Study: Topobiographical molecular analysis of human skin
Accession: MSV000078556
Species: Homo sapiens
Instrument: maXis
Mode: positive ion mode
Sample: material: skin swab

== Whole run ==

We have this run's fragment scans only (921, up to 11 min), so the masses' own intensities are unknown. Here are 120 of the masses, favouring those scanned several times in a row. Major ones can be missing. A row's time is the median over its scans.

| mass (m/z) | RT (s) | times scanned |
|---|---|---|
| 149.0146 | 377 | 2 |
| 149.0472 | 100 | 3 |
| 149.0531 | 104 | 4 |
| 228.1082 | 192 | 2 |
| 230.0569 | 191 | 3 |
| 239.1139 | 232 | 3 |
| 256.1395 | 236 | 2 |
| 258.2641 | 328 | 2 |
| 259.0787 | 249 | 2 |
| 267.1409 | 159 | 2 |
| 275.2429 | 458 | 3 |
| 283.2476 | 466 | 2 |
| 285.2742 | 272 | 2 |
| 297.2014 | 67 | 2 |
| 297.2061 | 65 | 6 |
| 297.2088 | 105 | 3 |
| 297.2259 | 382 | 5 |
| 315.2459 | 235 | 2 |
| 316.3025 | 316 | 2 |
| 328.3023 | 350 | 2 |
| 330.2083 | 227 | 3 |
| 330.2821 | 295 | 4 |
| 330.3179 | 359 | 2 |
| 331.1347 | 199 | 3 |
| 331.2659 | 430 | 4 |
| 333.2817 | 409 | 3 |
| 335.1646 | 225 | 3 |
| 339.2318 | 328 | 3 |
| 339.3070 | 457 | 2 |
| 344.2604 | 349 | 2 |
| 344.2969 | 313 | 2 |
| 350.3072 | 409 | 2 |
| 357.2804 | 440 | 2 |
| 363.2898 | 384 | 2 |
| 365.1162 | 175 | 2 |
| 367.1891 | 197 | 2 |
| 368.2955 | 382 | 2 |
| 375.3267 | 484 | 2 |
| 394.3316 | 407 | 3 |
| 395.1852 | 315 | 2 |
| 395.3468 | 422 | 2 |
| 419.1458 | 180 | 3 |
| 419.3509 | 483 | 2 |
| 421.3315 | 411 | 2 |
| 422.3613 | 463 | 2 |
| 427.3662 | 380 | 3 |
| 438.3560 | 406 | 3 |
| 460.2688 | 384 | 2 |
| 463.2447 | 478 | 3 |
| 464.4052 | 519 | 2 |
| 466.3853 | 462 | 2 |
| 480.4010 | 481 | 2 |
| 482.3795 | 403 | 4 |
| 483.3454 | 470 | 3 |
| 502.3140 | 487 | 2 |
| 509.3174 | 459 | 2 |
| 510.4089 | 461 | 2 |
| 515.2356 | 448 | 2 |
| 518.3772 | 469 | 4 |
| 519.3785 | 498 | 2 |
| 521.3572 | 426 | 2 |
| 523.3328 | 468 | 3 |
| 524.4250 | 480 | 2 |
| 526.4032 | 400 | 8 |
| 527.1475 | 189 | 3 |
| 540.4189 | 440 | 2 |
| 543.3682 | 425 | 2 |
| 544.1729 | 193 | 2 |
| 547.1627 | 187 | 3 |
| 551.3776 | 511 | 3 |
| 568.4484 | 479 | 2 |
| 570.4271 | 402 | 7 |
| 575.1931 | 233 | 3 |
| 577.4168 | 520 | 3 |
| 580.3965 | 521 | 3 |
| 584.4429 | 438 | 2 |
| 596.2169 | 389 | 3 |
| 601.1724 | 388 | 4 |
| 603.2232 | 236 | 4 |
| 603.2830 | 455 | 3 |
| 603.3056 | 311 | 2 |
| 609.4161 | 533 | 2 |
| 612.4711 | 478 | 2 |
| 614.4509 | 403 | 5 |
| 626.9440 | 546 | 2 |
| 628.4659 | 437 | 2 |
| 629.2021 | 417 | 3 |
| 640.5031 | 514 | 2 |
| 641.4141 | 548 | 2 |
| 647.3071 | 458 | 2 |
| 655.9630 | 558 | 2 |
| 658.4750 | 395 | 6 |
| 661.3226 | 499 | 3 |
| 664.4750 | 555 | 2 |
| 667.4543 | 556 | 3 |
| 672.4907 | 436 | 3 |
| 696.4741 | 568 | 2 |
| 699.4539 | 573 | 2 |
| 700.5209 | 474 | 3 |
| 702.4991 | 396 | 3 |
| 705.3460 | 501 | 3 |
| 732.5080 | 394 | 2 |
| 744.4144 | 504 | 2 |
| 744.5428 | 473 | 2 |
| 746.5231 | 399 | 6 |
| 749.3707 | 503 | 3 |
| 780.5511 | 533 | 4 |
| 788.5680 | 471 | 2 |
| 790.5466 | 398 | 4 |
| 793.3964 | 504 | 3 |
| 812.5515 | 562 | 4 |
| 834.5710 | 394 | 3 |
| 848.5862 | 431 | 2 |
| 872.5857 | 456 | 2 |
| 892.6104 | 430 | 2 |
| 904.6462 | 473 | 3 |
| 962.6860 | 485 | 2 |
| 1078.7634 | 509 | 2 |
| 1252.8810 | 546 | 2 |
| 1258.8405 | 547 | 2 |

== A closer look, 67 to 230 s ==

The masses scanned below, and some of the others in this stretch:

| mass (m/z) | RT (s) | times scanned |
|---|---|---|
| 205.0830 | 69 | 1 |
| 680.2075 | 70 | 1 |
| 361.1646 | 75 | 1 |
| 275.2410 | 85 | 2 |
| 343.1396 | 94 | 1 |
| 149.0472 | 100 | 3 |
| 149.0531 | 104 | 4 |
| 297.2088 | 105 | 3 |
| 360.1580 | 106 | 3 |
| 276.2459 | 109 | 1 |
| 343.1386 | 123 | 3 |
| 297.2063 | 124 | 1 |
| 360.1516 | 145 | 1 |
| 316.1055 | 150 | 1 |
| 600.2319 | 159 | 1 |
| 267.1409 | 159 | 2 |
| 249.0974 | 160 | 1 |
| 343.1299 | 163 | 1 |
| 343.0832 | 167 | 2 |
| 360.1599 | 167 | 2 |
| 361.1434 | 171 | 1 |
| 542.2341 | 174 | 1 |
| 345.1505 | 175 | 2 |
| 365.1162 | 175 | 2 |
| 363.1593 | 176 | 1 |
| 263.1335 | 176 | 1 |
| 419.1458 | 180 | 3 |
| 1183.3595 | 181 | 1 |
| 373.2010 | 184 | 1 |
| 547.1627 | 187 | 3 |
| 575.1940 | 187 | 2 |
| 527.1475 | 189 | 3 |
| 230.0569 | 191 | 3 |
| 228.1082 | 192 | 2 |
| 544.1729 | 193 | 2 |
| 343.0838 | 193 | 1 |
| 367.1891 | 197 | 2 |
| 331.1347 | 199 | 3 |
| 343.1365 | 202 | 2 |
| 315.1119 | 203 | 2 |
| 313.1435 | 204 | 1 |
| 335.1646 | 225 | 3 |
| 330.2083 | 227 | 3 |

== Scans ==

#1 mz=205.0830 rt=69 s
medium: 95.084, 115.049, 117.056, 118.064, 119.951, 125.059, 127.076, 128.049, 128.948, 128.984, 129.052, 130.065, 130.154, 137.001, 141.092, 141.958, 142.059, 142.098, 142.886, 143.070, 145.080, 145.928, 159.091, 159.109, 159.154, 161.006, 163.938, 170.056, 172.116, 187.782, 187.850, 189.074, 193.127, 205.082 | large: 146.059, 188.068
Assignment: Best ion formula, uncertain: C10H14NaO3+. This ion alone may not settle the call. Much of the strong signal is not assigned to this ion.

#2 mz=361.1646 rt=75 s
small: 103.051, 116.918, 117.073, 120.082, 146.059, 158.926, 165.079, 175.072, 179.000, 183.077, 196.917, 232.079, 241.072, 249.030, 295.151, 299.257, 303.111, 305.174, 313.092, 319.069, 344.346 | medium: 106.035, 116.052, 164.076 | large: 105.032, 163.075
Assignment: Best ion formula, uncertain: C20H25O6+. This ion alone may not settle the call. (p = 0.54)

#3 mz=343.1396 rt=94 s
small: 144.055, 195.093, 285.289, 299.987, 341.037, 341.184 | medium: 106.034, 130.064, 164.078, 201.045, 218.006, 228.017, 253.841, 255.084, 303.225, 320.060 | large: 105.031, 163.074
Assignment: Best ion formula, uncertain: C16H23O8+. This ion alone may not settle the call. (p = 0.51)

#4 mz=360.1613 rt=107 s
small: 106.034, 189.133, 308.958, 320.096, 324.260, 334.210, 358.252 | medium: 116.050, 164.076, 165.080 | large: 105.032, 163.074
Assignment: Best ion formula, uncertain: C16H26NO8+. This scan alone may not settle the call. (p = 0.74)

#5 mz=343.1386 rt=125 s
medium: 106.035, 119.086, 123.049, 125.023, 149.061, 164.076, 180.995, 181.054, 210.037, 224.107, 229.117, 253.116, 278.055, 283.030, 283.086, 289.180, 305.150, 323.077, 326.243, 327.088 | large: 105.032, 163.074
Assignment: Best ion formula, uncertain: C16H23O8+. This ion alone may not settle the call. (p = 0.76)

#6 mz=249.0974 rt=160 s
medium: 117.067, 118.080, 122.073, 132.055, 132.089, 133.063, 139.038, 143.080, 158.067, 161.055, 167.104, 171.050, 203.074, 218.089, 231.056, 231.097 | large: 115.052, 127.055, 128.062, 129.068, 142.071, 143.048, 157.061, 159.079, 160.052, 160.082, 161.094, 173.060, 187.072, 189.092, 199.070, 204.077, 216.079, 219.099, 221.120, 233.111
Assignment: Best ion formula, uncertain: C10H17O7+. This scan alone may not settle the call.

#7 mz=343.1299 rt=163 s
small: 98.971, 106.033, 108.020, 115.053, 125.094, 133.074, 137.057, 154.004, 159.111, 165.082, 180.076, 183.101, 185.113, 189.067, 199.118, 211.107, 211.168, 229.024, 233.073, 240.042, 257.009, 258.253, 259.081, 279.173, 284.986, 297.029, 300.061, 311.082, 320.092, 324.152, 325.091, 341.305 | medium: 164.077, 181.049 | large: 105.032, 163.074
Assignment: Best ion formula, uncertain: C13H24N2NaO5S+. This spectrum alone may not be enough to confirm it. (p = 0.59)

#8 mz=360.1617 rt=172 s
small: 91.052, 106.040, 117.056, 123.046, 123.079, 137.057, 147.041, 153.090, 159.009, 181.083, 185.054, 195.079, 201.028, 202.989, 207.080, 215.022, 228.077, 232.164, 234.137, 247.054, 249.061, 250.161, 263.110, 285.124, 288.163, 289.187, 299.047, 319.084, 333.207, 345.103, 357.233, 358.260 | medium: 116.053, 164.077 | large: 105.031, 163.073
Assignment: Best ion formula, uncertain: C16H26NO8+. This scan alone may not settle the call. (p = 0.63)

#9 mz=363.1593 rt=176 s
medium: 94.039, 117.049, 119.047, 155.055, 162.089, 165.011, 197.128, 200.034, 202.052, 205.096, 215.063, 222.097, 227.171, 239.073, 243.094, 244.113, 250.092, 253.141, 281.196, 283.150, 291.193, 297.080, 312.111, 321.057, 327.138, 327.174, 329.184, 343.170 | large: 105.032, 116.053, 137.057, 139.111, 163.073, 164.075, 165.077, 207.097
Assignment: Best ion formula, uncertain: C20H24FO5+. This scan alone may not settle the call. Much of the strong signal is not assigned to this ion.

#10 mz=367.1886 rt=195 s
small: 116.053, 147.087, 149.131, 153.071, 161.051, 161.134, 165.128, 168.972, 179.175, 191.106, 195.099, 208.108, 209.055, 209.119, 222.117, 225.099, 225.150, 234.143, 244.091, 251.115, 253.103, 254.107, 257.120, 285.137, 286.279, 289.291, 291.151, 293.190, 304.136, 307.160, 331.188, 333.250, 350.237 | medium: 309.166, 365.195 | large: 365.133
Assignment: Best ion formula, uncertain: C21H28NaO4+. This ion alone may not settle the call. Much of the strong signal is not assigned to this ion.

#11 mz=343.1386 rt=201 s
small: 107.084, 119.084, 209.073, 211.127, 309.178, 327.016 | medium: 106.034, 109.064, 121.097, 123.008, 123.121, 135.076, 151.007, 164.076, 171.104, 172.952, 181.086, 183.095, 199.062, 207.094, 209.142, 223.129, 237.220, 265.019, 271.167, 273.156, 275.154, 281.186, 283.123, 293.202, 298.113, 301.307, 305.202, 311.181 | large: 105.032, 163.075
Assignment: Best ion formula, uncertain: C16H23O8+. (p = 0.61)

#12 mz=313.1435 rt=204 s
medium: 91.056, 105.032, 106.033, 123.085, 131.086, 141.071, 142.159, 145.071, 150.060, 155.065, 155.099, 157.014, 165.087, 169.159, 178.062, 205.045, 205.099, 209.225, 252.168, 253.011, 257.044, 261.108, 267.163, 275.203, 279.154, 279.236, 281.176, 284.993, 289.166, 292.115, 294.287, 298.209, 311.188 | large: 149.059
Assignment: Best ion formula, uncertain: C19H21O4+. This scan alone may not settle the call. (p = 0.83)

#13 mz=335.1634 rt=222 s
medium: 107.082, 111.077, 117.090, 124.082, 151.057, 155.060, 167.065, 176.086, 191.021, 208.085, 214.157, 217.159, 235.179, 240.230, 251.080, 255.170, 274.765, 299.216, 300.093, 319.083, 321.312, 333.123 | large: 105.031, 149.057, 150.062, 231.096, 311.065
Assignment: Best ion formula, uncertain: C20H24NaO3+. This ion alone may not settle the call.

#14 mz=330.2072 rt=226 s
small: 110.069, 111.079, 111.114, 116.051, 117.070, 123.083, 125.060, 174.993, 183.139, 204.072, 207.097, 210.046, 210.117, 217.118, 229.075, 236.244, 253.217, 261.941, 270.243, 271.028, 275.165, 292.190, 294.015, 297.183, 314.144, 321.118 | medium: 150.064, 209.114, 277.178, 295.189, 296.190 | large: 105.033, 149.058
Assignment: Best ion formula, uncertain: C20H28NO3+. (p = 0.86)

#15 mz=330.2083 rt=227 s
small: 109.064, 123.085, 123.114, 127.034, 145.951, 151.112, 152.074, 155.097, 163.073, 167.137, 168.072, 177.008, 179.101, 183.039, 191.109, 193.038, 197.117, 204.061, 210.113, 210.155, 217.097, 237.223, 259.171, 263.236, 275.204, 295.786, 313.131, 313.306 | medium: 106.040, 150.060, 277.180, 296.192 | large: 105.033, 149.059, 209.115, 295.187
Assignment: Best ion formula, uncertain: C20H28NO3+. This scan alone may not settle the call. (p = 0.84)

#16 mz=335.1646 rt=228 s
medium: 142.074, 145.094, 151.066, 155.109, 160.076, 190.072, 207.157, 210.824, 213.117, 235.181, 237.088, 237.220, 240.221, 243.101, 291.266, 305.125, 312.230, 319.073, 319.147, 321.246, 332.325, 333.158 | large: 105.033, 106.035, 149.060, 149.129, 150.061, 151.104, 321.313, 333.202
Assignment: Best ion formula, uncertain: C20H24NaO3+. This ion alone may not settle the call. Much of the strong signal is not assigned to this ion.

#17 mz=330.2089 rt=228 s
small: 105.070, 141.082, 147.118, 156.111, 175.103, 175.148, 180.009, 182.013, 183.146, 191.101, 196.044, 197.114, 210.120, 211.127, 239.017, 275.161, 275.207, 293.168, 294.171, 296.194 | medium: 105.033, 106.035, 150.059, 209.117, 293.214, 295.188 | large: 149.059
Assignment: Best ion formula, uncertain: C20H28NO3+. This scan alone may not settle the call. (p = 0.83)

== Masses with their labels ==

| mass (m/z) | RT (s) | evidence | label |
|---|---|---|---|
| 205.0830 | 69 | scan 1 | tentatively C10H14NaO3+ (the spectrum may be mixed) |
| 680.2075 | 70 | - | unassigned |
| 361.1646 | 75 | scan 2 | tentatively C20H25O6+ |
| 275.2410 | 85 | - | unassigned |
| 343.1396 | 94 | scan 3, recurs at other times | tentatively C16H23O8+ (perhaps background, or a peak's tail) |
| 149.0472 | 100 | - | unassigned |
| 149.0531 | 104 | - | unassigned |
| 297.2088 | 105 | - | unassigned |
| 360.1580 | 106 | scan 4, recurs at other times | tentatively C16H26NO8+ (perhaps background, or a peak's tail) |
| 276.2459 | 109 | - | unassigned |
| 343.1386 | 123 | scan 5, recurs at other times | tentatively C16H23O8+ (perhaps background, or a peak's tail) |
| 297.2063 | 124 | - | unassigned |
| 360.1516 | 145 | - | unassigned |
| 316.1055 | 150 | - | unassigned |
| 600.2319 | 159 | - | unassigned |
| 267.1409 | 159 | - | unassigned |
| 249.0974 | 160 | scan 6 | tentatively C10H17O7+ |
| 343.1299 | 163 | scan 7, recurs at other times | tentatively C13H24N2NaO5S+ (perhaps background, or a peak's tail) |
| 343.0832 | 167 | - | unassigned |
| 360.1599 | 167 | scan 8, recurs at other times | tentatively C16H26NO8+ (perhaps background, or a peak's tail) |
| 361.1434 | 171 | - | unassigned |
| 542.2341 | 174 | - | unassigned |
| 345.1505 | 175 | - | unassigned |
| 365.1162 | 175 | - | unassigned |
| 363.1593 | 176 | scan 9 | tentatively C20H24FO5+ (the spectrum may be mixed) |
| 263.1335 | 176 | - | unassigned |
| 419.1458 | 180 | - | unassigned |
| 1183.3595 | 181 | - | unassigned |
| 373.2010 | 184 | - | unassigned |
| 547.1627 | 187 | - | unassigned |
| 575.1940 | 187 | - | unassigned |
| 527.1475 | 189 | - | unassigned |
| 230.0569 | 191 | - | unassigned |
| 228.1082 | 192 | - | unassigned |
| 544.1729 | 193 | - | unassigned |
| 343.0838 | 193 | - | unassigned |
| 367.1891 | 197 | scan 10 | tentatively C21H28NaO4+ (the spectrum may be mixed) |
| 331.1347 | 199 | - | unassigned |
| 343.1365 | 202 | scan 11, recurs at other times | tentatively C16H23O8+ (perhaps background, or a peak's tail) |
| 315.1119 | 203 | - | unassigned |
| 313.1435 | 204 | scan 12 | tentatively C19H21O4+ |
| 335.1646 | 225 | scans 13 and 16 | tentatively C20H24NaO3+ |
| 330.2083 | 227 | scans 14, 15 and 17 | tentatively C20H28NO3+ |